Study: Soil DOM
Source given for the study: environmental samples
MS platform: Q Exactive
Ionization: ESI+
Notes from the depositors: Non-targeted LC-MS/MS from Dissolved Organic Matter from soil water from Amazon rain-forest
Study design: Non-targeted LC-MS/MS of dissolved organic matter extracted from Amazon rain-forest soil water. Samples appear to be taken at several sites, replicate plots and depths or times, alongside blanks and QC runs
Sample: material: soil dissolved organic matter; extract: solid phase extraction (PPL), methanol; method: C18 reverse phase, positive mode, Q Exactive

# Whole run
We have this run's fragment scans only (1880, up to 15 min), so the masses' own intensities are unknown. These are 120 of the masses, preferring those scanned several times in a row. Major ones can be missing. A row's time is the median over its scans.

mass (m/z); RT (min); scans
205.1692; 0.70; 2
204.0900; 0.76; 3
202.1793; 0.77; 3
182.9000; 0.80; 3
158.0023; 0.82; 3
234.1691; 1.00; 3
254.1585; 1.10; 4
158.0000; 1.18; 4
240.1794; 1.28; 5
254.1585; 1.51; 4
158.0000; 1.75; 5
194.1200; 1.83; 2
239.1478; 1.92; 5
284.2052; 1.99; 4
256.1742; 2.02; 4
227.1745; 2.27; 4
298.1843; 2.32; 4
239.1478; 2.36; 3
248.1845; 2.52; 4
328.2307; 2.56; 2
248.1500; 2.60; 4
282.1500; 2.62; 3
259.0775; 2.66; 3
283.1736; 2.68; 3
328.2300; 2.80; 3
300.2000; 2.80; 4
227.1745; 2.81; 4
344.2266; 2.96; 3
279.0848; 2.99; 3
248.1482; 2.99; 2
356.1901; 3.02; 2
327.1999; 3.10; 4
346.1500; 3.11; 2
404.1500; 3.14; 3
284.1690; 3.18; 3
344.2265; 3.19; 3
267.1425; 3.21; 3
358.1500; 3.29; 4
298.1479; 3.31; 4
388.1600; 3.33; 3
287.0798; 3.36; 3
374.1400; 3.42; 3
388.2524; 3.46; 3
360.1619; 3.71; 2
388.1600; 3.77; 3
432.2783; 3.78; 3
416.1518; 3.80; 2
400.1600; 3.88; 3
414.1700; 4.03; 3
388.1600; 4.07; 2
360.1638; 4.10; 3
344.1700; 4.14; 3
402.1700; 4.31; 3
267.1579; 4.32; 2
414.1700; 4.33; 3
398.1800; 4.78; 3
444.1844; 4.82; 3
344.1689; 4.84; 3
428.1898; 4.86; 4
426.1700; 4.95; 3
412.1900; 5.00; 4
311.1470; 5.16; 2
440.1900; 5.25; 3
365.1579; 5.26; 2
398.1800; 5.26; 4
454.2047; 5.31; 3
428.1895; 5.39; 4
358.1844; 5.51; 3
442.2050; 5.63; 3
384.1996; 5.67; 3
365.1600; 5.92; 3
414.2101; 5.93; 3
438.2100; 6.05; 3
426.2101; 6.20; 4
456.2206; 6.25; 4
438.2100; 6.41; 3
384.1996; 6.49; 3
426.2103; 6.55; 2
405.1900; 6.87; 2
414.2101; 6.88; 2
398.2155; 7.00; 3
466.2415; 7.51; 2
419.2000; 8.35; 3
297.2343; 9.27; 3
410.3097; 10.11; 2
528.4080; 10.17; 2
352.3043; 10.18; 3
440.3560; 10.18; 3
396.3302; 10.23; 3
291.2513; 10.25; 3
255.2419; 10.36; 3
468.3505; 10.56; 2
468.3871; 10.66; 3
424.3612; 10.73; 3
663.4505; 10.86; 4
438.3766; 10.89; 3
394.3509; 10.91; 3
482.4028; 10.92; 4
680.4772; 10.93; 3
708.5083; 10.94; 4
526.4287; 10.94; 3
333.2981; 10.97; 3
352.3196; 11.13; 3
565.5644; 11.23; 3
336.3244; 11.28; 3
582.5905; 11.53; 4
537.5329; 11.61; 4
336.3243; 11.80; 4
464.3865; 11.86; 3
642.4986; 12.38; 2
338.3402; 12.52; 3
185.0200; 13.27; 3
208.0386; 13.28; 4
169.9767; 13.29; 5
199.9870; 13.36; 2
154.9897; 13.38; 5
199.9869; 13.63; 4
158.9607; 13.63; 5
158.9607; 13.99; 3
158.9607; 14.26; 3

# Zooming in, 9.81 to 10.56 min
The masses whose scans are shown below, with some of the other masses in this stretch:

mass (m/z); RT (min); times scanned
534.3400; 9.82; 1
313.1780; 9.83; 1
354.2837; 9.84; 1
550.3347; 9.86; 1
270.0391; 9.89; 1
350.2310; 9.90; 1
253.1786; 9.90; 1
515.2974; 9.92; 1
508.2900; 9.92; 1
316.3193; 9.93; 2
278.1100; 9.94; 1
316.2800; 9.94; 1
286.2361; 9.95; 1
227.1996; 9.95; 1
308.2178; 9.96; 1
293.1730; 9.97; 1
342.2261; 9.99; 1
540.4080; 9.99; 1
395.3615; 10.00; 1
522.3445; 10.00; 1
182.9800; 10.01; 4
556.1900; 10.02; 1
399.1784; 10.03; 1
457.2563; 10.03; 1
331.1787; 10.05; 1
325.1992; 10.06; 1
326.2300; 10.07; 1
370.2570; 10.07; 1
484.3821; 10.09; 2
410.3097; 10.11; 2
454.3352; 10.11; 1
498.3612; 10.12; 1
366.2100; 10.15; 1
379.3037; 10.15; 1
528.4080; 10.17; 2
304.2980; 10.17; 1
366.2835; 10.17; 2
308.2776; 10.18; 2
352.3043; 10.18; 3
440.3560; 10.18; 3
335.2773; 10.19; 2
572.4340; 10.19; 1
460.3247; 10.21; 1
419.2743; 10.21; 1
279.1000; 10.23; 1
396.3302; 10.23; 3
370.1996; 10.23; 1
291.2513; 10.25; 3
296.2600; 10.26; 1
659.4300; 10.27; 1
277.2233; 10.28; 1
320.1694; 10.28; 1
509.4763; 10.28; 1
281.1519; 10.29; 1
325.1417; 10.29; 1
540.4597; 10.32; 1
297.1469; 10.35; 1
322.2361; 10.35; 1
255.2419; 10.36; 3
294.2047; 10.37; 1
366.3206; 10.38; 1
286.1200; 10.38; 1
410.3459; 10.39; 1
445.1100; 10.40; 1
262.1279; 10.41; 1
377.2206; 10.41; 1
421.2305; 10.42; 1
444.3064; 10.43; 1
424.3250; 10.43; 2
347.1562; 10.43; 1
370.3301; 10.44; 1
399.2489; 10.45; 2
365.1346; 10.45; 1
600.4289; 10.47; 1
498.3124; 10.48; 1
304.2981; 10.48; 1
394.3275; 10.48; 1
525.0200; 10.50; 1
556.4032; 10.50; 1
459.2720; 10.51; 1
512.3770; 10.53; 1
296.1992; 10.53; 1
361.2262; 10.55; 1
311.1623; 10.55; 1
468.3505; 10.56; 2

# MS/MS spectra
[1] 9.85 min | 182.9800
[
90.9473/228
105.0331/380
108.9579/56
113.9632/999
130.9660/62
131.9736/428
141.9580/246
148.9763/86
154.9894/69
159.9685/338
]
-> Likely inorganic or metal-containing ion.

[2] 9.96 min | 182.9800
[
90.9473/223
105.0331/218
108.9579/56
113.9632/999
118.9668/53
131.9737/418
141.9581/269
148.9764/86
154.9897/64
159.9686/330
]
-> Likely inorganic or metal-containing ion.

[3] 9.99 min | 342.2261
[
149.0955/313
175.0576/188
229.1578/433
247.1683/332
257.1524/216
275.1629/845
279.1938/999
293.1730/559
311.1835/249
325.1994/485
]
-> C18H32NO5+; most likely C18H28O5 as [M+NH4]+. No structure assigned.
Assigned peaks: m/z 325.1994 C18H29O5+ (NH3 lost); m/z 311.1835 C17H27O5+ (CH5N lost); m/z 293.1730 C17H25O4+; m/z 279.1938 C17H27O3+ (CH5NO2 lost); m/z 275.1629 C17H23O3+; m/z 257.1524 C17H21O2+; m/z 247.1683 C16H23O2+; m/z 229.1578 C16H21O+; m/z 149.0955 C10H13O+

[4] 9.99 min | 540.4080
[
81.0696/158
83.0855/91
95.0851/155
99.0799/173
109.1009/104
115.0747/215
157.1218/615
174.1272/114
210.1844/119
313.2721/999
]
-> Fragments with one fitting formula: 174.1272 C12H16N+, 157.1218 C9H17O2+, 115.0747 C6H11O2+, 109.1009 C8H13+, 99.0799 C6H11O+, 95.0851 C7H11+, 83.0855 C6H11+, 81.0696 C6H9+. No formula scored well. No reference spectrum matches.

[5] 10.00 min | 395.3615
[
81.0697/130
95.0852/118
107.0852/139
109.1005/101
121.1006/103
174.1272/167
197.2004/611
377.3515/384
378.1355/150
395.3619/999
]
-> Best ion formula, uncertain: C24H47N2O2+.
Assigned peaks: m/z 395.3619 precursor; m/z 377.3515 C24H45N2O+ (H2O lost); m/z 197.2004 C12H25N2+; m/z 174.1272 C12H16N+; m/z 121.1006 C9H13+; m/z 109.1005 C8H13+; m/z 107.0852 C8H11+; m/z 95.0852 C7H11+; m/z 81.0697 C6H9+

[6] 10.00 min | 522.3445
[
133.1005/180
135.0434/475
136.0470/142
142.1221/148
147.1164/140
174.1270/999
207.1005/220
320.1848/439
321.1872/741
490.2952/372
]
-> Fragments with one fitting formula: 174.1270 C12H16N+, 147.1164 C11H15+, 142.1221 C8H16NO+, 133.1005 C10H13+. No formula scored well. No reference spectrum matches.

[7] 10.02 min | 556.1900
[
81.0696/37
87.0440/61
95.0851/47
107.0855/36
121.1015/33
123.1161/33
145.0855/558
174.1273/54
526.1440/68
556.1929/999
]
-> Fragments with one fitting formula: 174.1273 C12H16N+, 145.0855 C7H13O3+, 123.1161 C9H15+, 107.0855 C8H11+, 95.0851 C7H11+, 87.0440 C4H7O2+, 81.0696 C6H9+. Formula candidates: C27H30N3O10+ 0.24. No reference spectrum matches.

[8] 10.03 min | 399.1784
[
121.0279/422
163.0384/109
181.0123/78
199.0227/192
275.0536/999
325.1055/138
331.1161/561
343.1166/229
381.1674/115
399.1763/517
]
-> Ion formula C23H27O6+; adduct and structure open.
Assigned peaks: m/z 399.1763 precursor; m/z 381.1674 C23H25O5+ (H2O lost); m/z 343.1166 C19H19O6+ (C4H8 lost); m/z 331.1161 C18H19O6+ (C5H8 lost); m/z 325.1055 C19H17O5+ (C4H10O lost); m/z 275.0536 C14H11O6+; m/z 199.0227 C8H7O6+; m/z 181.0123 C8H5O5+; m/z 163.0384 C9H7O3+; m/z 121.0279 C7H5O2+

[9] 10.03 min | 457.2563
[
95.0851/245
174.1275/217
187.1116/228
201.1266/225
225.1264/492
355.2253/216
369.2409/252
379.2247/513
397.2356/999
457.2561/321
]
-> Ion formula C27H37O6+; adduct and structure open.
Assigned peaks: m/z 457.2561 precursor; m/z 397.2356 C25H33O4+ (C2H4O2 lost); m/z 379.2247 C25H31O3+ (C2H6O3 lost); m/z 369.2409 C24H33O3+ (C3H4O3 lost); m/z 355.2253 C23H31O3+; m/z 225.1264 C16H17O+; m/z 201.1266 C14H17O+; m/z 187.1116 C13H15O+; m/z 95.0851 C7H11+

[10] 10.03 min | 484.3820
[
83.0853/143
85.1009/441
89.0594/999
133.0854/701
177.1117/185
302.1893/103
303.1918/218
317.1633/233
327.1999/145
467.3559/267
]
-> [M+NH4]+ of C24H50O8; a weak lead is CCCCCCCCCCOCCOCCOCCOCCOCCOCCOCCO or something close to it. Class: Organooxygen compounds.
Assigned peaks: m/z 467.3559 C24H51O8+ (NH3 lost); m/z 327.1999 C14H31O8+; m/z 177.1117 C8H17O4+; m/z 133.0854 C6H13O3+; m/z 89.0594 C4H9O2+; m/z 85.1009 C6H13+; m/z 83.0853 C6H11+

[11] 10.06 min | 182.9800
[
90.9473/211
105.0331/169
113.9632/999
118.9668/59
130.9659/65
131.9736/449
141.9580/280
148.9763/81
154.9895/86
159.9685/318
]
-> Likely inorganic or metal-containing ion.

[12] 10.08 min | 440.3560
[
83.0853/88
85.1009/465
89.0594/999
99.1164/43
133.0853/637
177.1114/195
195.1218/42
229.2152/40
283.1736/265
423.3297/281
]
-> C22H50NO7+; most likely C22H46O7 as [M+NH4]+. No structure assigned. Class: Organooxygen compounds.
Possible structures for C22H46O7 [M+NH4]+ (probability): CCCCCCCCCCOCCOCCOCCOCCOCCOCCO (45%); CC(C)CCCCCCCOCCOCCOCCOCCOCCOCCO (6%); something else (49%)
Assigned peaks: m/z 423.3297 C22H47O7+ (NH3 lost); m/z 283.1736 C12H27O7+; m/z 229.2152 C14H29O2+; m/z 195.1218 C8H19O5+; m/z 177.1114 C8H17O4+; m/z 133.0853 C6H13O3+; m/z 99.1164 C7H15+; m/z 89.0594 C4H9O2+; m/z 85.1009 C6H13+; m/z 83.0853 C6H11+

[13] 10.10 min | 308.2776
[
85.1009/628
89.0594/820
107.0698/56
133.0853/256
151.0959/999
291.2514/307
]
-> [M+NH4]+ of C16H34O4; a weak lead is 2-[2-(2-decoxyethoxy)ethoxy]ethanol, CCCCCCCCCCOCCOCCOCCO or something close to it. Class: Organooxygen compounds.
Assigned peaks: m/z 291.2514 C16H35O4+ (NH3 lost); m/z 151.0959 C6H15O4+; m/z 107.0698 C4H11O3+; m/z 85.1009 C6H13+

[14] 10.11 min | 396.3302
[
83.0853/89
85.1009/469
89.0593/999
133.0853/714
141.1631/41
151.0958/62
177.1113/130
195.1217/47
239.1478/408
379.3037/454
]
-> [M+NH4]+ of C20H42O6; a weak lead is 2-[2-[2-[2-(2-decoxyethoxy)ethoxy]ethoxy]ethoxy]ethanol, CCCCCCCCCCOCCOCCOCCOCCOCCO or something close to it. Class: Organooxygen compounds.
Assigned peaks: m/z 379.3037 C20H43O6+ (NH3 lost); m/z 239.1478 C10H23O6+; m/z 195.1217 C8H19O5+; m/z 177.1113 C8H17O4+; m/z 151.0958 C6H15O4+; m/z 141.1631 C10H21+; m/z 133.0853 C6H13O3+; m/z 89.0593 C4H9O2+; m/z 85.1009 C6H13+; m/z 83.0853 C6H11+

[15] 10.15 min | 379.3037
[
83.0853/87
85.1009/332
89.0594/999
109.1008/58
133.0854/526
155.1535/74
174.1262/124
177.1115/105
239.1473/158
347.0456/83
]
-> Elutes with scan 14, and together they fit one molecule, C20H42O6, as [M+NH4]+ there and [M+H]+ here. So this ion is probably C20H43O6+.
Assigned peaks: m/z 239.1473 C10H23O6+; m/z 177.1115 C8H17O4+; m/z 133.0854 C6H13O3+; m/z 109.1008 C8H13+; m/z 89.0594 C4H9O2+; m/z 85.1009 C6H13+; m/z 83.0853 C6H11+

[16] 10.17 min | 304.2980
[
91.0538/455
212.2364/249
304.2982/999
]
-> Ion formula C21H38N+; adduct and structure open. Class: Benzene and substituted derivatives.
Assigned peaks: m/z 304.2982 precursor; m/z 212.2364 C14H30N+ (C7H8 lost); m/z 91.0538 C7H7+

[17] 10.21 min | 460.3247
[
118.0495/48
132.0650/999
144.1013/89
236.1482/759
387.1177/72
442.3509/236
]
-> Fragments with one fitting formula: 144.1013 C7H14NO2+, 132.0650 C5H10NO3+. Formula candidates: C24H46NO7+ 0.64. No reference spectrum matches.

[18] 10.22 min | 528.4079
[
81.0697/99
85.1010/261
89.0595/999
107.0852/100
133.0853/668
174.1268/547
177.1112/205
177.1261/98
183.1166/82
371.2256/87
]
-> Best ion formula, uncertain: C26H58NO9+.
Assigned peaks: m/z 371.2256 C16H35O9+; m/z 183.1166 C14H15+; m/z 177.1261 C12H17O+; m/z 177.1112 C8H17O4+; m/z 174.1268 C12H16N+; m/z 133.0853 C6H13O3+; m/z 107.0852 C8H11+; m/z 89.0595 C4H9O2+; m/z 85.1010 C6H13+; m/z 81.0697 C6H9+

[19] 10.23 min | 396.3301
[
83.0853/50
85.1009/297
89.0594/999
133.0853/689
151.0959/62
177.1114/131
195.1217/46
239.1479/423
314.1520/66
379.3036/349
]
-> [M+NH4]+ of C20H42O6; a weak lead is 2-[2-[2-[2-(2-decoxyethoxy)ethoxy]ethoxy]ethoxy]ethanol, CCCCCCCCCCOCCOCCOCCOCCOCCO or something close to it. Class: Organooxygen compounds.
Assigned peaks: m/z 379.3036 C20H43O6+ (NH3 lost); m/z 239.1479 C10H23O6+; m/z 195.1217 C8H19O5+; m/z 177.1114 C8H17O4+; m/z 151.0959 C6H15O4+; m/z 133.0853 C6H13O3+; m/z 89.0594 C4H9O2+; m/z 85.1009 C6H13+; m/z 83.0853 C6H11+

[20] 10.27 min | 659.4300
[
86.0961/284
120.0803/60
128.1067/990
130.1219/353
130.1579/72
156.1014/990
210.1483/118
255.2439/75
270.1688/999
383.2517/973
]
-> Fragments with one fitting formula: 156.1014 C8H14NO2+, 130.1579 C8H20N+, 130.1219 C7H16NO+, 128.1067 C7H14NO+, 120.0803 C8H10N+, 86.0961 C5H12N+. Commonly read as 86.0961 (leucine or isoleucine immonium), though other structures fit. No formula scored well. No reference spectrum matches.

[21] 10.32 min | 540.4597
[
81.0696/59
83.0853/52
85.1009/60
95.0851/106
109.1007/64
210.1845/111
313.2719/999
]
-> Best ion formula, uncertain: C32H62NO5+.
Assigned peaks: m/z 313.2719 C19H37O3+; m/z 210.1845 C13H24NO+; m/z 109.1007 C8H13+; m/z 95.0851 C7H11+; m/z 85.1009 C6H13+; m/z 83.0853 C6H11+; m/z 81.0696 C6H9+

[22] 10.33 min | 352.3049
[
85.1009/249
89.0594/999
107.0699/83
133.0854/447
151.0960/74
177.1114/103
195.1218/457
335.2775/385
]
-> Neutral losses: NH3 to 335.2775. Fragments with one fitting formula: 151.0960 C6H15O4+, 133.0854 C6H13O3+, 107.0699 C4H11O3+, 89.0594 C4H9O2+, 85.1009 C6H13+. Commonly read as 133.0854 (polyethylene glycol unit), 89.0594 (polyethylene glycol unit), though other structures fit. No formula scored well. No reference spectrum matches.

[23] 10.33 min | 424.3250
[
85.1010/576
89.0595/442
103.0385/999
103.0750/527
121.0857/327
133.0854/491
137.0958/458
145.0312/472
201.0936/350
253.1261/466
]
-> [M+NH4]+ of C21H42O7; a weak lead is CCCCCCCCCCOCCOCCOCCOCCOCC(=O)OC or something close to it. Class: Carboxylic acids and derivatives. A better scan would help confirm this.
Assigned peaks: m/z 137.0958 C9H13O+; m/z 133.0854 C6H13O3+; m/z 121.0857 C5H13O3+; m/z 103.0750 C5H11O2+; m/z 103.0385 C4H7O3+; m/z 89.0595 C4H9O2+; m/z 85.1010 C6H13+

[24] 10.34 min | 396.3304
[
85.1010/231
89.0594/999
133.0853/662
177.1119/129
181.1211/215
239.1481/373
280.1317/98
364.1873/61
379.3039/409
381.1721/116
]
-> C20H46NO6+; most likely C20H42O6 as [M+NH4]+. No structure assigned. Class: Organooxygen compounds.
Possible structures for C20H42O6 [M+NH4]+ (probability): 2-[2-[2-[2-(2-decoxyethoxy)ethoxy]ethoxy]ethoxy]ethanol, CCCCCCCCCCOCCOCCOCCOCCOCCO (52%); CCCCC(C)CCCCOCCOCCOCCOCCOCCO (6%); CCCCCCC(C)CCOCCOCCOCCOCCOCCO (5%); CC(C)CCCCCCCOCCOCCOCCOCCOCCO (4%); CCCCCC(C)CCCOCCOCCOCCOCCOCCO (4%); something else (29%)
Assigned peaks: m/z 379.3039 C20H43O6+ (NH3 lost); m/z 239.1481 C10H23O6+; m/z 181.1211 C11H17O2+; m/z 177.1119 C8H17O4+; m/z 133.0853 C6H13O3+; m/z 89.0594 C4H9O2+; m/z 85.1010 C6H13+

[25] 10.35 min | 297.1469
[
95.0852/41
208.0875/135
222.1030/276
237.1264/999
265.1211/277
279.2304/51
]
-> Ion formula C19H21O3+; adduct and structure open.
Assigned peaks: m/z 265.1211 C18H17O2+ (CH4O lost); m/z 237.1264 C17H17O+ (C2H4O2 lost); m/z 222.1030 C16H14O+•; m/z 208.0875 C15H12O+•; m/z 95.0852 C7H11+

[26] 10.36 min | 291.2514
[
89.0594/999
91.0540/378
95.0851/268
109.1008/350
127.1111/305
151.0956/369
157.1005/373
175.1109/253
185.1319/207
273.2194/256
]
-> This mass peaks at the same time as that of scan 13, and together they fit one molecule, C16H34O4, as [M+NH4]+ there and [M+H]+ here. That would make the ion C16H35O4+.
Possible structures for C16H34O4 [M+H]+ (probability): 2-[2-(2-decoxyethoxy)ethoxy]ethanol, CCCCCCCCCCOCCOCCOCCO (13%); Luperox 101, CC(C)(C)OOC(C)(C)CCC(C)(C)OOC(C)(C)C (5%); 2-[2-[2-(3-methylnonoxy)ethoxy]ethoxy]ethanol, CCCCCCC(C)CCOCCOCCOCCO (4%); something else (78%)
Assigned peaks: m/z 151.0956 C6H15O4+; m/z 127.1111 C8H15O+; m/z 109.1008 C8H13+; m/z 95.0851 C7H11+; m/z 91.0540 C7H7+

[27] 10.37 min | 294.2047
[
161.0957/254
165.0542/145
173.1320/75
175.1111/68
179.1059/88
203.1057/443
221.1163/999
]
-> Ion formula C17H28NO3+; adduct and structure open. Class: Benzene and substituted derivatives.
Assigned peaks: m/z 221.1163 C13H17O3+ (C4H11N lost); m/z 179.1059 C11H15O2+; m/z 175.1111 C12H15O+; m/z 173.1320 C13H17+; m/z 165.0542 C9H9O3+; m/z 161.0957 C11H13O+

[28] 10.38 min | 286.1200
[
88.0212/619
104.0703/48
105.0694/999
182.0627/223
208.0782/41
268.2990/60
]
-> Fragments with one fitting formula: 105.0694 C8H9+. Formula candidates: C12H20N3O3S+ 0.28. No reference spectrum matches.

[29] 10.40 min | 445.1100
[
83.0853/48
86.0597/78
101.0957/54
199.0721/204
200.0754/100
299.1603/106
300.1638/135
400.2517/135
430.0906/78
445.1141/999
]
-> Fragments with one fitting formula: 101.0957 C6H13O+, 86.0597 C4H8NO+, 83.0853 C6H11+. No formula scored well. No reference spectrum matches.

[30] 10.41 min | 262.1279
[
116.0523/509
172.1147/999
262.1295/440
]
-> Best ion formula, uncertain: C12H24NOS2+.
Possible structures for C12H23NOS2 [M+H]+ (probability): CCCCN(CCCC)C(=S)SCC(C)=O (in silico) (11%); something else (89%)
Assigned peaks: m/z 262.1295 precursor; m/z 172.1147 C9H18NS+ (C3H6OS lost); m/z 116.0523 C5H10NS+

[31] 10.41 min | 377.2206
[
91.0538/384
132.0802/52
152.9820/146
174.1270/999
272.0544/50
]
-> C24H29N2O2+; most likely C24H28N2O2 as [M+H]+. No structure assigned.
Possible structures for C24H28N2O2 [M+H]+ (probability): CCCNC(=O)C1c2ccccc2C(=O)N(Cc2ccccc2)C12CCCC2 (23%); CC(C)NC(=O)C1c2ccccc2C(=O)N(Cc2ccccc2)C12CCCC2 (22%); something else (55%)
Assigned peaks: m/z 174.1270 C12H16N+; m/z 132.0802 C9H10N+; m/z 91.0538 C7H7+

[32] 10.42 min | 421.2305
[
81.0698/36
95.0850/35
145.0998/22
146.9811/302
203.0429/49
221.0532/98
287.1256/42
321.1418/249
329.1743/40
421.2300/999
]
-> C18H39NaO7P+; most likely C18H39O7P as [M+Na]+. No structure assigned. Class: Organic phosphoric acids and derivatives.
Possible structures for C18H39O7P [M+Na]+ (probability): Tri(butoxyethyl)phosphate, CCCCOCCOP(=O)(OCCOCCCC)OCCOCCCC (16%); something else (84%)
Assigned peaks: m/z 421.2300 precursor; m/z 321.1418 C12H27NaO6P+; m/z 221.0532 C6H15NaO5P+; m/z 203.0429 C6H13NaO4P+; m/z 146.9811 C2H5NaO4P+; m/z 145.0998 C11H13+; m/z 95.0850 C7H11+; m/z 81.0698 C6H9+

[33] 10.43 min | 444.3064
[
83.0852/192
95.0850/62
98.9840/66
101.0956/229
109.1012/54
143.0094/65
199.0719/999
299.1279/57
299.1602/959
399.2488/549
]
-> C20H47NO7P+; most likely C20H43O7P as [M+NH4]+. No structure assigned.
Possible structures for C20H43O7P [M+NH4]+ (probability): CCCCCCOCCOP(=O)(OCCOCCCC)OCCOCCCC (in silico) (10%); something else (90%)
Assigned peaks: m/z 399.2488 C18H40O7P+ (C2H7N lost); m/z 299.1602 C12H28O6P+; m/z 199.0719 C6H16O5P+; m/z 143.0094 C2H8O5P+; m/z 109.1012 C8H13+; m/z 101.0956 C6H13O+; m/z 98.9840 H4O4P+; m/z 95.0850 C7H11+; m/z 83.0852 C6H11+

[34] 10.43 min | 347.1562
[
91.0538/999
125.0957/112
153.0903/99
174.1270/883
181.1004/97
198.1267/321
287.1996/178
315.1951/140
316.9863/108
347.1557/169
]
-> C22H23N2S+; most likely C22H22N2S as [M+H]+. No structure assigned. Class: Benzene and substituted derivatives. A better scan would help confirm this.
Possible structures for C22H22N2S [M+H]+ (probability): 1,1,3-tribenzylthiourea, S=C(NCc1ccccc1)N(Cc1ccccc1)Cc1ccccc1 (21%); something else (79%)
Assigned peaks: m/z 347.1557 precursor; m/z 198.1267 C14H16N+; m/z 181.1004 C14H13+; m/z 174.1270 C12H16N+; m/z 91.0538 C7H7+

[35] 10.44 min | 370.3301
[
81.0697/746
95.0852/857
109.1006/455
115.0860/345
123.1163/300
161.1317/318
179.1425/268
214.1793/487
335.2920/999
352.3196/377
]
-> Ion formula C22H44NO3+; adduct and structure open.
Assigned peaks: m/z 352.3196 C22H42NO2+ (H2O lost); m/z 335.2920 C22H39O2+ (H2O + NH3 lost); m/z 214.1793 C12H24NO2+; m/z 179.1425 C12H19O+; m/z 161.1317 C12H17+; m/z 123.1163 C9H15+; m/z 109.1006 C8H13+; m/z 95.0852 C7H11+; m/z 81.0697 C6H9+

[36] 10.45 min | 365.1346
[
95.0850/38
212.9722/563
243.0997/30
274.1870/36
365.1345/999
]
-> Ion formula C20H22NaO5+; adduct and structure open. Another ion of the same compound would help confirm this.

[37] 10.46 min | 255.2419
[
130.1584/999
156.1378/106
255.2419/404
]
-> C15H31N2O+; most likely C15H30N2O as [M+H]+. No structure assigned. Class: Organic carbonic acids and derivatives.
Possible structures for C15H30N2O [M+H]+ (probability): 1,1-dibutyl-3-cyclohexylurea, CCCCN(CCCC)C(=O)NC1CCCCC1 (25%); 3-cyclohexyl-1,1-bis(2-methylpropyl)urea, CC(C)CN(CC(C)C)C(=O)NC1CCCCC1 (17%); something else (58%)
Assigned peaks: m/z 255.2419 precursor; m/z 156.1378 C9H18NO+ (C6H13N lost); m/z 130.1584 C8H20N+

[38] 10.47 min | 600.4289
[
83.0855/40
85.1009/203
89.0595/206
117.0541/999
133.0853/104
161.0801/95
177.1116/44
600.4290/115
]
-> [M+NH4]+ of C29H58O11; a weak lead is CCCCCCCCCCOCCOCCOCCOCCOCCOCCOCCOCCOCC(=O)OC or something close to it. Class: Carboxylic acids and derivatives.
Assigned peaks: m/z 600.4290 precursor; m/z 177.1116 C8H17O4+; m/z 161.0801 C7H13O4+; m/z 133.0853 C6H13O3+; m/z 117.0541 C5H9O3+; m/z 89.0595 C4H9O2+; m/z 85.1009 C6H13+; m/z 83.0855 C6H11+

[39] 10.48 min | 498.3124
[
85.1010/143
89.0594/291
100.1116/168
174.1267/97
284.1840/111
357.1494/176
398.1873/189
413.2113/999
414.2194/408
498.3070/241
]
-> Fragments with one fitting formula: 174.1267 C12H16N+, 100.1116 C6H14N+, 89.0594 C4H9O2+, 85.1010 C6H13+. Commonly read as 89.0594 (polyethylene glycol unit), though other structures fit. No formula scored well. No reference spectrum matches.

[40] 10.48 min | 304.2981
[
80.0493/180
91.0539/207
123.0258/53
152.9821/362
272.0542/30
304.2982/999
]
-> Best ion formula, uncertain: C21H38N+.

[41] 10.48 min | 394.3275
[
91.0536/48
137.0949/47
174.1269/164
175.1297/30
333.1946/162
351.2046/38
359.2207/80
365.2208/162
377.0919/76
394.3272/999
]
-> Best ion formula, uncertain: C22H45NNaO3+. Another ion of the same compound would help confirm this.

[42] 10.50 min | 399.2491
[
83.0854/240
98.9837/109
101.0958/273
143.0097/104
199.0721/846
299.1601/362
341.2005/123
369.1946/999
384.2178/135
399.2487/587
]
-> Elutes with scan 32, and together they fit one molecule, C18H39O7P, as [M+Na]+ there and [M+H]+ here. That would make the ion C18H40O7P+.
Assigned peaks: m/z 399.2487 precursor; m/z 299.1601 C12H28O6P+; m/z 199.0721 C6H16O5P+; m/z 143.0097 C2H8O5P+; m/z 101.0958 C6H13O+; m/z 98.9837 H4O4P+; m/z 83.0854 C6H11+

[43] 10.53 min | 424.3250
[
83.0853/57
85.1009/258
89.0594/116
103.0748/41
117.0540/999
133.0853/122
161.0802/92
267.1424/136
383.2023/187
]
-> [M+NH4]+ of C21H42O7; probably CCCCCCCCCCOCCOCCOCCOCCOCC(=O)OC or a near isomer. Class: Carboxylic acids and derivatives.
Assigned peaks: m/z 267.1424 C11H23O7+; m/z 161.0802 C7H13O4+; m/z 133.0853 C6H13O3+; m/z 117.0540 C5H9O3+; m/z 103.0748 C5H11O2+; m/z 89.0594 C4H9O2+; m/z 85.1009 C6H13+; m/z 83.0853 C6H11+

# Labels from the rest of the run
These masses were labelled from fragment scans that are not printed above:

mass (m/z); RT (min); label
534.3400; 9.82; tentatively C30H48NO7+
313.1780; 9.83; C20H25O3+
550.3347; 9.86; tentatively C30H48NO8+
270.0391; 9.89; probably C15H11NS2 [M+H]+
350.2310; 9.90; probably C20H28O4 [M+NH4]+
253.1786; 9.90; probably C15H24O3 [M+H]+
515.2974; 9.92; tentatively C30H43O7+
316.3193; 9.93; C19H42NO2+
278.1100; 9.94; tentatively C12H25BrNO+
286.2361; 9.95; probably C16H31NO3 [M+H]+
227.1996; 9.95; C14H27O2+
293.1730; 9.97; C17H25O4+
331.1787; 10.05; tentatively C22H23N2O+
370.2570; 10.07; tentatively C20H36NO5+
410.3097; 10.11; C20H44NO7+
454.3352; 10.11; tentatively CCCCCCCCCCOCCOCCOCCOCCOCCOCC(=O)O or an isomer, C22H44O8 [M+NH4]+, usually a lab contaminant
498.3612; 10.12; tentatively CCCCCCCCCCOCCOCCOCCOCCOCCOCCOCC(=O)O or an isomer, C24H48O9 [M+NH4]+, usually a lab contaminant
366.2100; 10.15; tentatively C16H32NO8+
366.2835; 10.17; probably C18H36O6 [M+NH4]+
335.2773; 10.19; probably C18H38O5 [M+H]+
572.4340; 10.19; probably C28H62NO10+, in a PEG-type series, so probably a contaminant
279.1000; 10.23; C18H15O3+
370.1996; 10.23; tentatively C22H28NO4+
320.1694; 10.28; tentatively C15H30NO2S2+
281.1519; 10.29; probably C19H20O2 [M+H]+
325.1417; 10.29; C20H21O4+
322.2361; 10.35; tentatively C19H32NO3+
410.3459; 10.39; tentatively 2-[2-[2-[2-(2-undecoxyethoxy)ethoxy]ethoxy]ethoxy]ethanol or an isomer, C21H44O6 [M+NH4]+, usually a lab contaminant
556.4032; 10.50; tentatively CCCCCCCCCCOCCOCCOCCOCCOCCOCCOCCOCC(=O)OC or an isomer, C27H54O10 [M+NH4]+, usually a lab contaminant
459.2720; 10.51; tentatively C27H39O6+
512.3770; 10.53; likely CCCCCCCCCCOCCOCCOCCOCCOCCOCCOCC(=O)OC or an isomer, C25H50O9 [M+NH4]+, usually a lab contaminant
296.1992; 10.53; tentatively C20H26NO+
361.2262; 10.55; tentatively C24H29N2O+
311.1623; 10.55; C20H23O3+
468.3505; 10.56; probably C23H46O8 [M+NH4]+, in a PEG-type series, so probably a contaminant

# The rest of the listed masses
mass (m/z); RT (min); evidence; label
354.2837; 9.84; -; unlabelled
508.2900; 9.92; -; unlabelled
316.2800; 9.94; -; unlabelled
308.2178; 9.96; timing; probably [M+Na]+ of the molecule that gives 286.2361 (C16H31NO3)
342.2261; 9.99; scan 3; probably C18H28O5 [M+NH4]+
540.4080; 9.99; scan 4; unlabelled
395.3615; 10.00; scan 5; tentatively C24H47N2O2+
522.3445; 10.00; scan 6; unlabelled
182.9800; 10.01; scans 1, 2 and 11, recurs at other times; probably an inorganic or metal-containing ion (perhaps background, or a peak's tail)
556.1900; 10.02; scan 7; unlabelled
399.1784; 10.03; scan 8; C23H27O6+
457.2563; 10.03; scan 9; C27H37O6+
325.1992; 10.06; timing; probably [M+H]+ of the molecule that gives 342.2261 (C18H28O5)
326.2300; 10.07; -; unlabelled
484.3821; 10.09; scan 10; tentatively CCCCCCCCCCOCCOCCOCCOCCOCCOCCOCCO or an isomer, C24H50O8 [M+NH4]+, usually a lab contaminant
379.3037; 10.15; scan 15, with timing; probably [M+H]+ of the molecule that gives 396.3302 (C20H42O6), usually a lab contaminant
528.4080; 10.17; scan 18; tentatively C26H58NO9+, in a PEG-type series, so probably a contaminant
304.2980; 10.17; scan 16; C21H38N+
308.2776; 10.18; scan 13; tentatively 2-[2-(2-decoxyethoxy)ethoxy]ethanol or an isomer, C16H34O4 [M+NH4]+, usually a lab contaminant
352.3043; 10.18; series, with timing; probably [M+NH4]+ of the molecule that gives 335.2773 (C18H38O5)
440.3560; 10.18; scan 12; probably C22H46O7 [M+NH4]+, in a PEG-type series, so probably a contaminant
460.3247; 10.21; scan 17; unlabelled
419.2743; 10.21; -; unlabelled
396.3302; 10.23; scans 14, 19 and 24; tentatively 2-[2-[2-[2-(2-decoxyethoxy)ethoxy]ethoxy]ethoxy]ethanol or an isomer, C20H42O6 [M+NH4]+, usually a lab contaminant
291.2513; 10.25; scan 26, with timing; probably [M+H]+ of the molecule that gives 308.2776 (tentatively 2-[2-(2-decoxyethoxy)ethoxy]ethanol or an isomer), usually a lab contaminant
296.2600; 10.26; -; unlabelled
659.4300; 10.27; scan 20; unlabelled
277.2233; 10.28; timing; probably [M+Na]+ of the molecule that gives 255.2419 (C15H30N2O)
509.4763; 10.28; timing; probably [2M+H]+ of the molecule that gives 255.2419 (C15H30N2O)
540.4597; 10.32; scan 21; tentatively C32H62NO5+
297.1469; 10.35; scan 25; C19H21O3+
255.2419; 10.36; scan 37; probably C15H30N2O [M+H]+
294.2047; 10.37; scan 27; C17H28NO3+
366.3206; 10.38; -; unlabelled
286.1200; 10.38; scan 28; unlabelled
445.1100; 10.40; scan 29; unlabelled
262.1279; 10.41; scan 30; tentatively C12H24NOS2+
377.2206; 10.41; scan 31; probably C24H28N2O2 [M+H]+
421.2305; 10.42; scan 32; probably C18H39O7P [M+Na]+
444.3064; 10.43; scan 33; probably C20H43O7P [M+NH4]+
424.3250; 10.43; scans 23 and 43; likely CCCCCCCCCCOCCOCCOCCOCCOCC(=O)OC or an isomer, C21H42O7 [M+NH4]+, usually a lab contaminant
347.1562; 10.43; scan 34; probably C22H22N2S [M+H]+
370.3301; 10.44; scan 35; C22H44NO3+
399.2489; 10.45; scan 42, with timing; probably [M+H]+ of the molecule that gives 421.2305 (C18H39O7P)
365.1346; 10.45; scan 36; probably C20H22NaO5+
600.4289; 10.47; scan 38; tentatively CCCCCCCCCCOCCOCCOCCOCCOCCOCCOCCOCCOCC(=O)OC or an isomer, C29H58O11 [M+NH4]+, usually a lab contaminant
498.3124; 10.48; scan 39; unlabelled
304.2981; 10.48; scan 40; tentatively C21H38N+
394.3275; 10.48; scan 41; tentatively C22H45NNaO3+
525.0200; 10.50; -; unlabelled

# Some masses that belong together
- At 9.95 min, 2 masses probably come from one molecule, C16H31NO3: 286.2361 [M+H]+ and 308.2178 [M+Na]+.
- At 9.99 min, 2 masses probably come from one molecule, C18H28O5: 342.2261 [M+NH4]+ and 325.1992 [M+H]+.
- At 10.18 min, 2 masses probably come from one molecule, tentatively 2-[2-(2-decoxyethoxy)ethoxy]ethanol or an isomer (C16H34O4), usually a lab contaminant: 308.2776 [M+NH4]+ and 291.2513 [M+H]+.
- At 10.19 min, 2 masses probably come from one molecule, C18H38O5: 335.2773 [M+H]+ and 352.3043 [M+NH4]+.
- At 10.23 min, 2 masses probably come from one molecule, tentatively 2-[2-[2-[2-(2-decoxyethoxy)ethoxy]ethoxy]ethoxy]ethanol or an isomer (C20H42O6), usually a lab contaminant: 396.3302 [M+NH4]+ and 379.3037 [M+H]+.
- At 10.36 min, 3 masses probably come from one molecule, C15H30N2O: 255.2419 [M+H]+, 277.2233 [M+Na]+ and 509.4763 [2M+H]+.
- At 10.42 min, 2 masses probably come from one molecule, C18H39O7P: 421.2305 [M+Na]+ and 399.2489 [M+H]+.